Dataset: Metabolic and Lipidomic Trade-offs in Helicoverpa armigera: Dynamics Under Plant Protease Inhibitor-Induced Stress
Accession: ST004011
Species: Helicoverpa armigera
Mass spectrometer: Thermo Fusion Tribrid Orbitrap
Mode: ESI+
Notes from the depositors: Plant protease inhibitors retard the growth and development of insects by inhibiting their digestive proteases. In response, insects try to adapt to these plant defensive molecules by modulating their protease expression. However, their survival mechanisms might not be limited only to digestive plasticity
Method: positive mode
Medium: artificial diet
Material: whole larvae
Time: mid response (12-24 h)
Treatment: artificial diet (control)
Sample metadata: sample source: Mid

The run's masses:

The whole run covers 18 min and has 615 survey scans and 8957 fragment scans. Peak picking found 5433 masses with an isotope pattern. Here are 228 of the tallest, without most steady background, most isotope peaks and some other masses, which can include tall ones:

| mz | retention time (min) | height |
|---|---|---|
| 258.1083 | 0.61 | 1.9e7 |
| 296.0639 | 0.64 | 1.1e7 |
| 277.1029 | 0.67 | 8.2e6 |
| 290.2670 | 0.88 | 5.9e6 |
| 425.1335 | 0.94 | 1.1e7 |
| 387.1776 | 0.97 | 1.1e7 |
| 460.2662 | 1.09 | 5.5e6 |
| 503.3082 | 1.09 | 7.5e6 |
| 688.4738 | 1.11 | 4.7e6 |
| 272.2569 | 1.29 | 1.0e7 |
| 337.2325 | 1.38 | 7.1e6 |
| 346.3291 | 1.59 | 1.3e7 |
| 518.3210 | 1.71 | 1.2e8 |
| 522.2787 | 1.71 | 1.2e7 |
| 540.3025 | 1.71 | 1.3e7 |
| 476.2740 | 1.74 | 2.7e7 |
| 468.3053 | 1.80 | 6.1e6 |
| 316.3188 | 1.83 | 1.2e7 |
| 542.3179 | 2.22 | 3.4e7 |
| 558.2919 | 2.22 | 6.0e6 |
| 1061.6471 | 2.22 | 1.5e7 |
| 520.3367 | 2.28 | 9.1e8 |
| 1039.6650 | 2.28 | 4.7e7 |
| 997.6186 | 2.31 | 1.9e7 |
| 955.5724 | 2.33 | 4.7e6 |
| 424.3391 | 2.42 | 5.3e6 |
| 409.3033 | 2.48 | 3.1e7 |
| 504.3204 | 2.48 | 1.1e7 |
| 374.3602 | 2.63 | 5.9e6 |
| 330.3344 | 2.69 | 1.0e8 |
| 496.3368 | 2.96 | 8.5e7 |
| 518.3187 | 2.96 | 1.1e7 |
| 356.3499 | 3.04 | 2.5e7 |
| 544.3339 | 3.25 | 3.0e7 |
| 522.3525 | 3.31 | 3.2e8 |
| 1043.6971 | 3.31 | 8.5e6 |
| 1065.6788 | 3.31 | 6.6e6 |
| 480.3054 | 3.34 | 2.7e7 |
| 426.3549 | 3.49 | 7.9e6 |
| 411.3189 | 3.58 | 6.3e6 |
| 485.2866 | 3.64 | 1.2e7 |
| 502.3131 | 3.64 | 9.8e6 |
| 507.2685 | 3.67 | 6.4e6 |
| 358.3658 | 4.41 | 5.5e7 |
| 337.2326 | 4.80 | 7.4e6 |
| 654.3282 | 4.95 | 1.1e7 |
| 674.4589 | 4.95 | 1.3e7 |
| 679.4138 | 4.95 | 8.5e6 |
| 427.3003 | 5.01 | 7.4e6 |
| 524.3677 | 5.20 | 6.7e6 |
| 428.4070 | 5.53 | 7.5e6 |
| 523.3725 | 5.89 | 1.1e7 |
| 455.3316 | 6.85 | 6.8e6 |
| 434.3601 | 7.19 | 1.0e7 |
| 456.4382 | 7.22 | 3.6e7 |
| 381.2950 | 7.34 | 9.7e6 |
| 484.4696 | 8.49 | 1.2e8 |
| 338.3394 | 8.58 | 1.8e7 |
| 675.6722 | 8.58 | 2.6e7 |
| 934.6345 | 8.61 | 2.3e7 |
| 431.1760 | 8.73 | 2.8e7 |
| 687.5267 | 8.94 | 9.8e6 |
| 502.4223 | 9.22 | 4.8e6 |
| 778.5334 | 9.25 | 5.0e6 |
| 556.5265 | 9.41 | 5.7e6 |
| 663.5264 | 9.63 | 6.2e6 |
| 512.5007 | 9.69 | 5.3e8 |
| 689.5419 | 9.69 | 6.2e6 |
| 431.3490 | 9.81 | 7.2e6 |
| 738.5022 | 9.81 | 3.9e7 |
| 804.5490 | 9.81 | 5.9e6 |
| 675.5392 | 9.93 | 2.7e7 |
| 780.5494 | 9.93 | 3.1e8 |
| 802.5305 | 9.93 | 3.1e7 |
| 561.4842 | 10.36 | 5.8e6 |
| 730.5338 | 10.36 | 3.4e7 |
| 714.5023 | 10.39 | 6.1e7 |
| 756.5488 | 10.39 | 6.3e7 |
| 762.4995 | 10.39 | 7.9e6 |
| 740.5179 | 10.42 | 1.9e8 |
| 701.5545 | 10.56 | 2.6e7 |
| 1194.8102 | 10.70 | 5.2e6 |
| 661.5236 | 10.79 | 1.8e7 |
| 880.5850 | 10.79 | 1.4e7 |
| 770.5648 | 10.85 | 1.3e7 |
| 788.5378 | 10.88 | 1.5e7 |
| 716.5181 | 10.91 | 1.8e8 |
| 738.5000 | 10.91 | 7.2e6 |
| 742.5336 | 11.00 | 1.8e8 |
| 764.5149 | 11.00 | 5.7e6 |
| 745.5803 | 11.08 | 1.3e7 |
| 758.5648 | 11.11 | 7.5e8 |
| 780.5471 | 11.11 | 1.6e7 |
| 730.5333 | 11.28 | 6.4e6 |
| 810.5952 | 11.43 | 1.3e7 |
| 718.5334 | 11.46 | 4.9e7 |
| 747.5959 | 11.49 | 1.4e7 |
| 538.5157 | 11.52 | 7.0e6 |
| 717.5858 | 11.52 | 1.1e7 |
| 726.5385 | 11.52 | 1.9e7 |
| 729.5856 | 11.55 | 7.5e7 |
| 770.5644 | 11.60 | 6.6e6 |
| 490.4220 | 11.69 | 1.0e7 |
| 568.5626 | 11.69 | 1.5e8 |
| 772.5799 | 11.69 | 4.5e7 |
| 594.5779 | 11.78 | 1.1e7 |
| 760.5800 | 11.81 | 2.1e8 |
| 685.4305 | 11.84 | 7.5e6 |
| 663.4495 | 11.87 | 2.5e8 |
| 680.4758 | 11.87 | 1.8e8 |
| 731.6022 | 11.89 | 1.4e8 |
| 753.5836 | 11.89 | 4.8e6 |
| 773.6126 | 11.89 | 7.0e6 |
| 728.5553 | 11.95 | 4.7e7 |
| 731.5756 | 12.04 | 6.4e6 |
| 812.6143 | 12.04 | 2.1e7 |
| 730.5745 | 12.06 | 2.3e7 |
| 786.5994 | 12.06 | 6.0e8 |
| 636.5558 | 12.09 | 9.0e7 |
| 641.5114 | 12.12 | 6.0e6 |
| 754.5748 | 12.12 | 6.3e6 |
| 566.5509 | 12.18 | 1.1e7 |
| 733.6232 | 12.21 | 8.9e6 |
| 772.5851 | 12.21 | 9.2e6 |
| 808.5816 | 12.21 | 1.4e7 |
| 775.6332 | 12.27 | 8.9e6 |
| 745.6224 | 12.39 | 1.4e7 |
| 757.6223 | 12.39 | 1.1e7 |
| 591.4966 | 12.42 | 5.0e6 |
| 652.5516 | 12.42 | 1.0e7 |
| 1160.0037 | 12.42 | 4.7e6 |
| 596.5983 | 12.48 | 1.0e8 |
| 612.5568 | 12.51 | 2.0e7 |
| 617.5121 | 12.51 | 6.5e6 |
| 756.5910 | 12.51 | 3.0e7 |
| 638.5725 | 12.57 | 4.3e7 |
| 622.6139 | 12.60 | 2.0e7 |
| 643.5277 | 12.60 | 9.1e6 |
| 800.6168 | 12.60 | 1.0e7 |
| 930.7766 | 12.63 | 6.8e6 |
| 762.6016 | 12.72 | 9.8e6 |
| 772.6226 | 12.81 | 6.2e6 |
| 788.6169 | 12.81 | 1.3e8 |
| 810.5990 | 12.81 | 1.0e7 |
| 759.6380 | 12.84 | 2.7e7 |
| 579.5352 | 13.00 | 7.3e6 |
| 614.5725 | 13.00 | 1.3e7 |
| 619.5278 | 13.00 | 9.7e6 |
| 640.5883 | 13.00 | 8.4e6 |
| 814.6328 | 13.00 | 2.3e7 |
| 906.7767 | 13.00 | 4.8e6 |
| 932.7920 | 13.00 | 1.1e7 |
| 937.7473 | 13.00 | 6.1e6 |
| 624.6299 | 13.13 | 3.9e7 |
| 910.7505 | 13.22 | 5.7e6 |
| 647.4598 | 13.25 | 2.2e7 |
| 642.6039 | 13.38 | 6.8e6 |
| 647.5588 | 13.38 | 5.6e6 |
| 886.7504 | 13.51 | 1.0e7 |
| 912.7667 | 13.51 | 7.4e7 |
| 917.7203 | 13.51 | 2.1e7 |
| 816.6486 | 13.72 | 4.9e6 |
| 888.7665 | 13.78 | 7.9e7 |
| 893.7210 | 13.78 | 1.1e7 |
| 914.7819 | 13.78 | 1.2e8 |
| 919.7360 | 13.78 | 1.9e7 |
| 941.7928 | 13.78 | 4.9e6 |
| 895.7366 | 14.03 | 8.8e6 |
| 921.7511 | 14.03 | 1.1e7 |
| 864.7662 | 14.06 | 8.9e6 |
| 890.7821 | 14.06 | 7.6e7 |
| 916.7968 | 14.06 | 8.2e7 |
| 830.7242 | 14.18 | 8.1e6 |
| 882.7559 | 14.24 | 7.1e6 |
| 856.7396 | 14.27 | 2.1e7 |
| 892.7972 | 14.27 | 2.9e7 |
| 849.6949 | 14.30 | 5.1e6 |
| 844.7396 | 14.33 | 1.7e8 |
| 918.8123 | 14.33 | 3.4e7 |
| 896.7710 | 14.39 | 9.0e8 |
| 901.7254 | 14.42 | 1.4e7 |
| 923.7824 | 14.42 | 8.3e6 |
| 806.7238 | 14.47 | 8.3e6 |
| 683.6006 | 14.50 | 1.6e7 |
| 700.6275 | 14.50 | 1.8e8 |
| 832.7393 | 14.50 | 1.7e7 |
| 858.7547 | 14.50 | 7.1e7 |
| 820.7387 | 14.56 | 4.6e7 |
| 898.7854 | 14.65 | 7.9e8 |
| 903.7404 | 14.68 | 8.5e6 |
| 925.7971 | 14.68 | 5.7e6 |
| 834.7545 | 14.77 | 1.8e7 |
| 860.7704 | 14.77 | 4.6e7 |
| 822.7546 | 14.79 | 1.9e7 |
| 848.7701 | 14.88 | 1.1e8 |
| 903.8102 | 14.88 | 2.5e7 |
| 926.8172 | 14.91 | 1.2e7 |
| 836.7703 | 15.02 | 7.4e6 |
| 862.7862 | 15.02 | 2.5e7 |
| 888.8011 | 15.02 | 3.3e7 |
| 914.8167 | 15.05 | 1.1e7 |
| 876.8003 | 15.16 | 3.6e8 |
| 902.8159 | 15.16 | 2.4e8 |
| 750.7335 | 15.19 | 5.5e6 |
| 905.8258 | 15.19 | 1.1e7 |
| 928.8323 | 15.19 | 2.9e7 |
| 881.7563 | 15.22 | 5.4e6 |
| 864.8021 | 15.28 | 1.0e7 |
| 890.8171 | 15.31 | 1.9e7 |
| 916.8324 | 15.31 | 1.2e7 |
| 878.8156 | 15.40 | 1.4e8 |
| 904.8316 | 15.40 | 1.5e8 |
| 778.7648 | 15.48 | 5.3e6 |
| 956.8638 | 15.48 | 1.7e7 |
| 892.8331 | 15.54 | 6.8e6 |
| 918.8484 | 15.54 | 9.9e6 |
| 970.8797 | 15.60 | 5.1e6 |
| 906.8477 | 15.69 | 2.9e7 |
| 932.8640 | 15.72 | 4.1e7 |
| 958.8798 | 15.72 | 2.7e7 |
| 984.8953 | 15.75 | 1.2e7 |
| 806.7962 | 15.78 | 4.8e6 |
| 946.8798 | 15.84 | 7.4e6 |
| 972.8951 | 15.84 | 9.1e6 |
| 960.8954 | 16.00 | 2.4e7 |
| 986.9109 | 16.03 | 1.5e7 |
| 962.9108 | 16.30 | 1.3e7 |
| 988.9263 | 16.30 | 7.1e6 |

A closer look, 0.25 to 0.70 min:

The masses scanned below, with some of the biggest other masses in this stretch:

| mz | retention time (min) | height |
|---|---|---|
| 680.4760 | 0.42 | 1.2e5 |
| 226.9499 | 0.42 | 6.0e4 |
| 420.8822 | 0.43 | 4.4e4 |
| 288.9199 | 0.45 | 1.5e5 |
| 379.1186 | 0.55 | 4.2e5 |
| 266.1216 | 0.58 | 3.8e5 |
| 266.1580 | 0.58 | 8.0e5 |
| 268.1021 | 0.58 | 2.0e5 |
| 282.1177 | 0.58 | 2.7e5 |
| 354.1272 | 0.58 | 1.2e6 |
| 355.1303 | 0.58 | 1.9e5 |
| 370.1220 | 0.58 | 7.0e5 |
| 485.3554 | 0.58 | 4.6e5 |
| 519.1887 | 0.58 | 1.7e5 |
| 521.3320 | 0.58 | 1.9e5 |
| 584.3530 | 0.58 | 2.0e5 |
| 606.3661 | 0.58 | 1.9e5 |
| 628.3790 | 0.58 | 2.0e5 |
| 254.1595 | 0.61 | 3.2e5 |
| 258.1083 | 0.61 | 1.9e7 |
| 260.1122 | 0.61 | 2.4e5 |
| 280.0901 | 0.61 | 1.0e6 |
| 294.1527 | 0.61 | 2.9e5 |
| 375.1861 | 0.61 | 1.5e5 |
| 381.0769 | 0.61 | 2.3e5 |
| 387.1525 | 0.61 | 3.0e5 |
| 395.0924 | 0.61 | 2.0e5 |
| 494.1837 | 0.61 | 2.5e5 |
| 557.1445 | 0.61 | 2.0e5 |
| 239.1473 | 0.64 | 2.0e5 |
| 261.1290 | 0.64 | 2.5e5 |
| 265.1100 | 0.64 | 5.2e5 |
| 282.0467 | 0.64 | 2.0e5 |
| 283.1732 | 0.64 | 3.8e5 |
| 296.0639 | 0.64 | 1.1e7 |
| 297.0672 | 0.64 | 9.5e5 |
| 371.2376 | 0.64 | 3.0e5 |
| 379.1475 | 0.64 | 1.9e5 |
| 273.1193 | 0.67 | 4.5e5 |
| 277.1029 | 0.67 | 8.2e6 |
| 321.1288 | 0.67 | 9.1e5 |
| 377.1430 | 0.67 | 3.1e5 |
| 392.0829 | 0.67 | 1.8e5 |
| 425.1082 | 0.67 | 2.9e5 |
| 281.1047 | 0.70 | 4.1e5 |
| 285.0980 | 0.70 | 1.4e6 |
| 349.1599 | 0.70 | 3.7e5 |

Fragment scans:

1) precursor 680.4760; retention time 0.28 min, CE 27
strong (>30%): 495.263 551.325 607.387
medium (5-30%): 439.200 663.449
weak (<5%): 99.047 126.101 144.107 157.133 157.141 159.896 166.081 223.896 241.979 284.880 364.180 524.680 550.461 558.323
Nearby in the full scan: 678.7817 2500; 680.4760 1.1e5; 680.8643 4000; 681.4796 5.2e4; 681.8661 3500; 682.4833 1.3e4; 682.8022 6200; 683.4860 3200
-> [M+NH4]+ of C42H63O4P; probably Tris(2,4-di-tert-butylphenyl)phosphate, CC(C)(C)c1ccc(OP(=O)(Oc2ccc(C(C)(C)C)cc2C(C)(C)C)Oc2ccc(C(C)(C)C)cc2C(C)(C)C)c(C(C)(C)C)c1 or a near isomer. Confidence 0.74. Likely class: Organic phosphoric acids and derivatives.
Possible structures for C42H63O4P [M+NH4]+ (probability):
Tris(2,4-di-tert-butylphenyl)phosphate, CC(C)(C)c1ccc(OP(=O)(Oc2ccc(C(C)(C)C)cc2C(C)(C)C)Oc2ccc(C(C)(C)C)cc2C(C)(C)C)c(C(C)(C)C)c1: 0.35
tris(3,5-ditert-butylphenyl) phosphate, CC(C)(C)c1cc(OP(=O)(Oc2cc(C(C)(C)C)cc(C(C)(C)C)c2)Oc2cc(C(C)(C)C)cc(C(C)(C)C)c2)cc(C(C)(C)C)c1: 0.04
none of these: 0.61
Peak formulas, by exact mass:
663.449 C42H64O4P+ loss of NH3
607.387 C38H56O4P+ loss of C4H11N
551.325 C34H48O4P+
495.263 C30H40O4P+
439.200 C26H32O4P+

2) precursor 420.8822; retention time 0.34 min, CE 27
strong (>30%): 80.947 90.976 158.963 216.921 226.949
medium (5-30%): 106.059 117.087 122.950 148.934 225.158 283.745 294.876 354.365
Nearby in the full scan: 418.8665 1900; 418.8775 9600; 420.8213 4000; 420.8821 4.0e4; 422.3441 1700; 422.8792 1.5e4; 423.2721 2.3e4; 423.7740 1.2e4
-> Likely inorganic or metal-containing ion. Confidence 0.80.

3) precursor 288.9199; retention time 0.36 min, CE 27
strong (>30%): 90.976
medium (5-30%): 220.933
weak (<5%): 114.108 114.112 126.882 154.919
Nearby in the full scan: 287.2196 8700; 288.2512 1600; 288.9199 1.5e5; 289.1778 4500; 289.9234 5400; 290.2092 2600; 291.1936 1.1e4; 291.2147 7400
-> Likely inorganic or metal-containing ion. Confidence 0.65.

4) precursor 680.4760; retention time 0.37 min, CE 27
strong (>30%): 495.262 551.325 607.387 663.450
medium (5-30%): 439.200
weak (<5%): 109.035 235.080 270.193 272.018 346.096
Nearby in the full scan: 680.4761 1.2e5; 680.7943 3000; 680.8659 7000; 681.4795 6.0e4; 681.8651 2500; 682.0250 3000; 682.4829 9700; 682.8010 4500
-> [M+NH4]+ of C42H63O4P; probably Tris(2,4-di-tert-butylphenyl)phosphate, CC(C)(C)c1ccc(OP(=O)(Oc2ccc(C(C)(C)C)cc2C(C)(C)C)Oc2ccc(C(C)(C)C)cc2C(C)(C)C)c(C(C)(C)C)c1 or a near isomer. Confidence 0.75. Likely class: Organic phosphoric acids and derivatives.
Possible structures for C42H63O4P [M+NH4]+ (probability):
Tris(2,4-di-tert-butylphenyl)phosphate, CC(C)(C)c1ccc(OP(=O)(Oc2ccc(C(C)(C)C)cc2C(C)(C)C)Oc2ccc(C(C)(C)C)cc2C(C)(C)C)c(C(C)(C)C)c1: 0.35
tris(3,5-ditert-butylphenyl) phosphate, CC(C)(C)c1cc(OP(=O)(Oc2cc(C(C)(C)C)cc(C(C)(C)C)c2)Oc2cc(C(C)(C)C)cc(C(C)(C)C)c2)cc(C(C)(C)C)c1: 0.04
none of these: 0.61
Peak formulas, by exact mass:
663.450 C42H64O4P+ loss of NH3
607.387 C38H56O4P+ loss of C4H11N
551.325 C34H48O4P+
495.262 C30H40O4P+
439.200 C26H32O4P+

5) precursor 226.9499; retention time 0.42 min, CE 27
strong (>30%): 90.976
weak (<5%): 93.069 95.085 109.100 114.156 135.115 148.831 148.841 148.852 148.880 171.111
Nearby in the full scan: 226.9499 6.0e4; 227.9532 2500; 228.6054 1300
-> Likely salt cluster ion. Confidence 0.97.

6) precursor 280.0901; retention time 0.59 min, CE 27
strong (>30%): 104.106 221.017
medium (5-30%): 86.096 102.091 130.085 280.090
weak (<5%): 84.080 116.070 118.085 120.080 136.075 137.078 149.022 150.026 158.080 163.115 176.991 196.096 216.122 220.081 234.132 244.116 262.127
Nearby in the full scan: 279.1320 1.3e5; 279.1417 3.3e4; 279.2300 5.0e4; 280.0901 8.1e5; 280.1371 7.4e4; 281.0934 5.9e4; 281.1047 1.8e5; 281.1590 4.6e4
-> [M+Na]+ of C8H20NO6P; probably Glycero-3-phosphocholine, C[N+](C)(C)CCOP(=O)([O-])OCC(O)CO or a near isomer. Confidence 0.73.
Possible structures for C8H20NO6P [M+Na]+ (probability):
Glycero-3-phosphocholine, C[N+](C)(C)CCOP(=O)([O-])OCC(O)CO: 0.37
beta-glycerylphosphocholine, C[N+](C)(C)CCOP(=O)([O-])OC(CO)CO: 0.07
none of these: 0.56
Peak formulas, by exact mass:
280.090 C8H20NNaO6P+ (precursor)
221.017 C5H11NaO6P+ loss of C3H9N
130.085 C6H12NO2+
116.070 C5H10NO2+
104.106 C5H14NO+
102.091 C5H12NO+
86.096 C5H12N+
84.080 C5H10N+

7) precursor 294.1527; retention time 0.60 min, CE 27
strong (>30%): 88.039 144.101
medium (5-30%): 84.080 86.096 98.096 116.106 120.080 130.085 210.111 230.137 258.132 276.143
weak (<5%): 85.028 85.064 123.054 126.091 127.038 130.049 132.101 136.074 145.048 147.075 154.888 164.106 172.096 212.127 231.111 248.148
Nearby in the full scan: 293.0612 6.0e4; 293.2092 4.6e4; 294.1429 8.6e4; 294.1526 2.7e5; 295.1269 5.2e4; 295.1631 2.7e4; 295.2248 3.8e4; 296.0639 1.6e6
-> C12H24NO7+; most likely C12H23NO7 as [M+H]+. No structure assigned. Confidence 0.99. Likely class: Carboxylic acids and derivatives.
Peak formulas, by exact mass:
276.143 C12H22NO6+ loss of H2O
258.132 C12H20NO5+ loss of 2 H2O
230.137 C11H20NO4+ loss of CH2O2 + H2O
210.111 C11H16NO3+
144.101 C7H14NO2+
130.085 C6H12NO2+
130.049 C5H8NO3+
126.091 C7H12NO+
120.080 C8H10N+
116.106 C6H14NO+
98.096 C6H12N+
88.039 C3H6NO2+
86.096 C5H12N+
84.080 C5H10N+

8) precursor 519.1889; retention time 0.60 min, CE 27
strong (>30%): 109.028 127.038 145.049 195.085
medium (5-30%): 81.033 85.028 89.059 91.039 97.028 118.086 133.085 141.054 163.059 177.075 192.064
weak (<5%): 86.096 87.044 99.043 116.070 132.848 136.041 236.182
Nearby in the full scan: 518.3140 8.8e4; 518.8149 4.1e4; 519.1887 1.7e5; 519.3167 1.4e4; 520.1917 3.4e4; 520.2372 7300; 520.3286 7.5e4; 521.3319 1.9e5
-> C19H35O16+; most likely C19H34O16 as [M+H]+. No structure assigned. Confidence 0.96.
Peak formulas, by exact mass:
195.085 C7H15O6+
177.075 C7H13O5+
163.059 C6H11O5+
145.049 C6H9O4+
141.054 C7H9O3+
133.085 C6H13O3+
127.038 C6H7O3+
109.028 C6H5O2+
99.043 C5H7O2+
97.028 C5H5O2+
91.039 C3H7O3+
89.059 C4H9O2+
87.044 C4H7O2+
85.028 C4H5O2+
81.033 C5H5O+

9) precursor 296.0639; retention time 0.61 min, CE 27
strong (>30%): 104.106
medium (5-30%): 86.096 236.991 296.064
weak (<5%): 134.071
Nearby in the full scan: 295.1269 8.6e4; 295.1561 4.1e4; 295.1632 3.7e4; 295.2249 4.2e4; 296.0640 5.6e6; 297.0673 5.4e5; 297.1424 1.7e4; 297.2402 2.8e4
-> Appears at about the same time as scan 6, and together they fit one molecule, C8H20NO6P, as [M+Na]+ there and [M+K]+ here. Likely Glycero-3-phosphocholine, C[N+](C)(C)CCOP(=O)([O-])OCC(O)CO (C8H20NO6P, [M+K]+). Confidence 0.87. Likely class: Glycerophospholipids.
Possible structures for C8H20NO6P [M+K]+ (probability):
Glycero-3-phosphocholine, C[N+](C)(C)CCOP(=O)([O-])OCC(O)CO: 0.87
none of these: 0.13
Peak formulas, by exact mass:
296.064 C8H20KNO6P+ (precursor)
236.991 C5H11KO6P+ from *CCOP(=O)([O-])OCC(O)CO
104.106 C5H14NO+ choline
86.096 C5H12N+

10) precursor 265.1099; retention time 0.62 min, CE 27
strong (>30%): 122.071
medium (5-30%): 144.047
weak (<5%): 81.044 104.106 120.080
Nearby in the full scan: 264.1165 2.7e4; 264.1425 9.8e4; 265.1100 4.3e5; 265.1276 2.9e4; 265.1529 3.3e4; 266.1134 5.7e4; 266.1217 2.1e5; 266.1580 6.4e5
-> The ion is C12H17N4OS+. Confidence 1.00.
Peak formulas, by exact mass:
144.047 C6H10NOS+
122.071 C6H8N3+

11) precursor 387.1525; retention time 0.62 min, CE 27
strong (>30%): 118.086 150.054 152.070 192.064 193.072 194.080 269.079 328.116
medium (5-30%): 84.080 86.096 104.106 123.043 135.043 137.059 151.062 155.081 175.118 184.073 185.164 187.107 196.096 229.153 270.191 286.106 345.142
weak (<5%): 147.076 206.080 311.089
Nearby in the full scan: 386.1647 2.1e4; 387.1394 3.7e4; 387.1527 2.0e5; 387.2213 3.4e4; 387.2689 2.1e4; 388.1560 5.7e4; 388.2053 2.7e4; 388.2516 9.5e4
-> Tentatively N-Acetyldopamine dimer-3, CC(=O)NCCc1ccc2c(c1)OC(NC(C)=O)C(c1ccc(O)c(O)c1)O2 or a related isomer (C20H22N2O6, [M+H]+). Confidence 0.52. Likely class: Benzodioxanes.
Possible structures for C20H22N2O6 [M+H]+ (probability):
N-Acetyldopamine dimer-3, CC(=O)NCCc1ccc2c(c1)OC(NC(C)=O)C(c1ccc(O)c(O)c1)O2: 0.38
N-Acetyldopamine dimer-1, CC(=O)NCCc1ccc2c(c1)OC(c1ccc(O)c(O)c1)C(NC(C)=O)O2: 0.35
none of these: 0.27
Peak formulas, by exact mass:
345.142 C18H21N2O5+ loss of C2H2O
328.116 C18H18NO5+ loss of C2H5NO
311.089 C18H15O5+ loss of C2H8N2O
286.106 C16H16NO4+
269.079 C16H13O4+
206.080 C11H12NO3+
196.096 C10H14NO3+
194.080 C10H12NO3+
192.064 C10H10NO3+
187.107 C8H15N2O3+
155.081 C7H11N2O2+
152.070 C8H10NO2+
150.054 C8H8NO2+
147.076 C5H11N2O3+
137.059 C8H9O2+
135.043 C8H7O2+
123.043 C7H7O2+
118.086 C5H12NO2+
104.106 C5H14NO+
86.096 C5H12N+
84.080 C5H10N+

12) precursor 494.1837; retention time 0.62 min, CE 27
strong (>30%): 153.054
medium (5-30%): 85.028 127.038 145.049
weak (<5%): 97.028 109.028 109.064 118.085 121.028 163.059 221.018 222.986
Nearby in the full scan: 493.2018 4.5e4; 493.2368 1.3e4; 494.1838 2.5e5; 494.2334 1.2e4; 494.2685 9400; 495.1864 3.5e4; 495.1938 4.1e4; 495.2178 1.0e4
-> C20H32NO13+; most likely C20H28O13 as [M+NH4]+. No structure assigned. This scan alone may not settle the call. Confidence 0.88.
Peak formulas, by exact mass:
153.054 C8H9O3+
145.049 C6H9O4+
127.038 C6H7O3+
85.028 C4H5O2+

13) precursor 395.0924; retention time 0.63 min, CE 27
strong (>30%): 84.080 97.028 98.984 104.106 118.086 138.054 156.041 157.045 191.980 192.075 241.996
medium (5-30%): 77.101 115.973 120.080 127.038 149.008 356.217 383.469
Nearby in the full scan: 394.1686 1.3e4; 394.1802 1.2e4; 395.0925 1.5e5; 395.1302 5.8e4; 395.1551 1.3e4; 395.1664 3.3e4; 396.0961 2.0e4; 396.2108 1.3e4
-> Small ions: 118.086 C5H12NO2+, 104.106 C5H14NO+, 84.080 C5H10N+. Commonly read as 104.106 (choline), 84.080 (lysine or pipecolate immonium), though other structures fit. No formula scored well. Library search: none.

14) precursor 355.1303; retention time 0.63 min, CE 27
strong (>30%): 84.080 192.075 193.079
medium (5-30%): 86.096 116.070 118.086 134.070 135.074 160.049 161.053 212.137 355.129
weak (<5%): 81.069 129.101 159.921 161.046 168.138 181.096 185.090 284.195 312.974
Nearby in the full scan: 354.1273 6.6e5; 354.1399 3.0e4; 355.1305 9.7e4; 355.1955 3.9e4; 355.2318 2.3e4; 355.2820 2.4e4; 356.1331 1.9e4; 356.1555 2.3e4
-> Losses from the precursor: C6H10O5 to 193.079. Small ions: 118.086 C5H12NO2+, 116.070 C5H10NO2+, 86.096 C5H12N+, 84.080 C5H10N+. Commonly read as 84.080 (lysine or pipecolate immonium), though other structures fit. No formula scored well. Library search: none.

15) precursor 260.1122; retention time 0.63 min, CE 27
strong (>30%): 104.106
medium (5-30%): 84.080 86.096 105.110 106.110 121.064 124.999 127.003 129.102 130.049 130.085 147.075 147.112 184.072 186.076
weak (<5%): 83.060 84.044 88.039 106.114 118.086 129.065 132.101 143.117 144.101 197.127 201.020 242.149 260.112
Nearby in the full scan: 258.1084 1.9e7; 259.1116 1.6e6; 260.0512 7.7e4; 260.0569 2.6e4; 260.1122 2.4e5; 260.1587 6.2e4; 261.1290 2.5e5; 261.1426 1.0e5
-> Ion formula probably C11H18NO6+. Another ion of the same compound would help confirm this. Confidence 0.65.
Peak formulas, by exact mass:
260.112 C11H18NO6+ (precursor)
186.076 C8H12NO4+ loss of C3H6O2
130.085 C6H12NO2+
130.049 C5H8NO3+
127.003 C5H3O4+
121.064 C8H9O+
118.086 C5H12NO2+
104.106 C5H14NO+
86.096 C5H12N+
84.080 C5H10N+

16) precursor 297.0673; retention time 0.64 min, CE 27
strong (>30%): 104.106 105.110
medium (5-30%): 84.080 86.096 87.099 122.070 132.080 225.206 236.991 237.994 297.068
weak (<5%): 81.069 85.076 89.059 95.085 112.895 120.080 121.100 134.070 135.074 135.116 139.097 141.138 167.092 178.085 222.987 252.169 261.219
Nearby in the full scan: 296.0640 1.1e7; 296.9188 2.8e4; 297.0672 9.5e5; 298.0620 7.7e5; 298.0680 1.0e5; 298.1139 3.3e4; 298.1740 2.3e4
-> Ion formula probably C8H20KNO6P+. What was isolated is the M+1 isotope of that ion.

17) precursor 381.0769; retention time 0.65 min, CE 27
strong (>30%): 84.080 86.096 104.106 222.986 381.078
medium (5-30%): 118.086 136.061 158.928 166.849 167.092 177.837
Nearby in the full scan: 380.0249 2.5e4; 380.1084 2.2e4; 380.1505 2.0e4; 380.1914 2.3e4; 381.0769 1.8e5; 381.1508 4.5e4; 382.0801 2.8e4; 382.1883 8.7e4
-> Small ions: 118.086 C5H12NO2+, 104.106 C5H14NO+, 86.096 C5H12N+, 84.080 C5H10N+. Commonly read as 104.106 (choline), 86.096 (leucine or isoleucine immonium), 84.080 (lysine or pipecolate immonium), though other structures fit. Candidate ion formulas, none certain: C12H17N2O12+, score 0.19. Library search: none.

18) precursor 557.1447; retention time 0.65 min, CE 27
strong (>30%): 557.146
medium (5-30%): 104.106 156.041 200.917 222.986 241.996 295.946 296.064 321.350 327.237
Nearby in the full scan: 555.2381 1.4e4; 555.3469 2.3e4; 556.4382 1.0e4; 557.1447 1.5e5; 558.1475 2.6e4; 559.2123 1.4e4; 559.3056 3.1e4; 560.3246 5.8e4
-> Elutes with scan 8, and the two masses fit one molecule, C19H34O16, as [M+H]+ there and [M+K]+ here. The ion is then C19H34KO16+.

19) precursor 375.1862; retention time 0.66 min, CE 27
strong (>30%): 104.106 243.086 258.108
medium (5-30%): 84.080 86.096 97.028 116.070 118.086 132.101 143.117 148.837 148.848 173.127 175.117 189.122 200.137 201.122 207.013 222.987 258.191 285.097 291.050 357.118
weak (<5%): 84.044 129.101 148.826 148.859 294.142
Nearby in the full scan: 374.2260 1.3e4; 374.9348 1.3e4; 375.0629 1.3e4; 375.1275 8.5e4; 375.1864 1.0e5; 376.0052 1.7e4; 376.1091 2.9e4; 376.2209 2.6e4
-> Ion formula probably C15H27N4O7+. Another ion of the same compound would help confirm this. Confidence 0.50. The spectrum may be mixed.
Peak formulas, by exact mass:
294.142 C14H20N3O4+
285.097 C13H17O7+ loss of C2H10N4
258.108 C10H16N3O5+
201.122 C9H17N2O3+
200.137 C9H18N3O2+
189.122 C8H17N2O3+
175.117 C6H15N4O2+
173.127 C8H17N2O2+
143.117 C7H15N2O+
132.101 C6H14NO2+
129.101 C6H13N2O+
118.086 C5H12NO2+
116.070 C5H10NO2+
104.106 C5H14NO+
97.028 C5H5O2+
86.096 C5H12N+
84.080 C5H10N+
84.044 C4H6NO+

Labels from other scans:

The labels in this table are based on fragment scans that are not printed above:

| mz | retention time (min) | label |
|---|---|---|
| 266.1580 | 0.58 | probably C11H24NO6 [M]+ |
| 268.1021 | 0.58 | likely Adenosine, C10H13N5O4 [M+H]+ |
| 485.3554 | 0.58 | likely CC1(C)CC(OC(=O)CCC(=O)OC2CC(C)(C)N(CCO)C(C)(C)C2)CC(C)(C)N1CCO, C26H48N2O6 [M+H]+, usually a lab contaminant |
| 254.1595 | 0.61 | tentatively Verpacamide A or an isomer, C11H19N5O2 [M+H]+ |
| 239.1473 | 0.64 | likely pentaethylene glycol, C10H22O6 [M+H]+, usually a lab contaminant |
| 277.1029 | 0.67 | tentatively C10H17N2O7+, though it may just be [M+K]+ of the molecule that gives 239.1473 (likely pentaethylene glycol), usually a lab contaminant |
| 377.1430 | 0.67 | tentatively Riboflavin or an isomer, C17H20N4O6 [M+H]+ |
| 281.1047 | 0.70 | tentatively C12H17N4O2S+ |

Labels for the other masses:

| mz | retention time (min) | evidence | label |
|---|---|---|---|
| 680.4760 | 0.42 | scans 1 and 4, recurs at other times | likely Tris(2,4-di-tert-butylphenyl)phosphate or an isomer, C42H63O4P [M+NH4]+, usually a lab contaminant (perhaps background, or a peak's tail) |
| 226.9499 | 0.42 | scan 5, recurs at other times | probably a salt cluster ion (perhaps background, or a peak's tail) |
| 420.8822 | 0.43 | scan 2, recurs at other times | probably an inorganic or metal-containing ion (perhaps background, or a peak's tail) |
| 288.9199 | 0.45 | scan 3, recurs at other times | probably an inorganic or metal-containing ion (perhaps background, or a peak's tail) |
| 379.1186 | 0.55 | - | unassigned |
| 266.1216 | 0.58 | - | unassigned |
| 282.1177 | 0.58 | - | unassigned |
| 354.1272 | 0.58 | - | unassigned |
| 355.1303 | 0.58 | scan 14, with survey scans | probably an isotope peak of 354.1272 |
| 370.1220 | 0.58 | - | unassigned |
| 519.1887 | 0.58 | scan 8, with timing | probably [M+H]+ of the molecule that gives 557.1445 (C19H34O16) |
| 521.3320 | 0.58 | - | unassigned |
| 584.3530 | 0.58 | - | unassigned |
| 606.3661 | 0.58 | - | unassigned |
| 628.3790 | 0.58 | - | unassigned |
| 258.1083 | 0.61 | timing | probably [M+H]+ of the molecule that gives 296.0639 (likely Glycero-3-phosphocholine) |
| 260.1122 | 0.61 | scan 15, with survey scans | probably an isotope peak of 258.1083, and not the ion that its scan alone suggests |
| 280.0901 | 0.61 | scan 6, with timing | probably [M+Na]+ of the molecule that gives 296.0639 (likely Glycero-3-phosphocholine) |
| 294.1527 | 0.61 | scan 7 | probably C12H23NO7 [M+H]+ |
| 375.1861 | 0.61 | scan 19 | tentatively C15H27N4O7+ (the spectrum may be mixed) |
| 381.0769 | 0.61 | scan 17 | unassigned |
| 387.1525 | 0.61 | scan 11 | tentatively N-Acetyldopamine dimer-3 or an isomer, C20H22N2O6 [M+H]+ |
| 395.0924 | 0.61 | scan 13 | unassigned |
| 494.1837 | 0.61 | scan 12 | probably C20H28O13 [M+NH4]+ |
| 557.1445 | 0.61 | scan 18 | probably C19H34O16 [M+K]+ |
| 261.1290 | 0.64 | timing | probably [M+Na]+ of the molecule that gives 239.1473 (likely pentaethylene glycol), usually a lab contaminant |
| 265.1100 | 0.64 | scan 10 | C12H17N4OS+ |
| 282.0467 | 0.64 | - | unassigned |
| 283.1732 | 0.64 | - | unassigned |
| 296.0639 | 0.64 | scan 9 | likely Glycero-3-phosphocholine, C8H20NO6P [M+K]+ |
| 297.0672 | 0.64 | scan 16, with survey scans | probably an isotope peak of 296.0639 |
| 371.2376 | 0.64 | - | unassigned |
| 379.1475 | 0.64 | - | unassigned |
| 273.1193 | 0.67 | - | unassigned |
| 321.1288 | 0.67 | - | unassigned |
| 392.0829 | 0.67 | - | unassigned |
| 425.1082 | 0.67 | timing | probably [M+K]+ of the molecule that gives 387.1525 (tentatively N-Acetyldopamine dimer-3 or an isomer) |
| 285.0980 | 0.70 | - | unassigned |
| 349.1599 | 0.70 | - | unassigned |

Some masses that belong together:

- At 0.61 min, 2 masses probably come from one molecule, tentatively N-Acetyldopamine dimer-3 or an isomer (C20H22N2O6): 387.1525 [M+H]+ and 425.1082 [M+K]+.
- At 0.61 min, 2 masses probably come from one molecule, C19H34O16: 557.1445 [M+K]+ and 519.1887 [M+H]+.
- At 0.64 min, 3 masses probably come from one molecule, likely Glycero-3-phosphocholine (C8H20NO6P): 296.0639 [M+K]+, 258.1083 [M+H]+ and 280.0901 [M+Na]+.
- At 0.64 min, 2 masses probably come from one molecule, likely pentaethylene glycol (C10H22O6), usually a lab contaminant: 239.1473 [M+H]+ and 261.1290 [M+Na]+.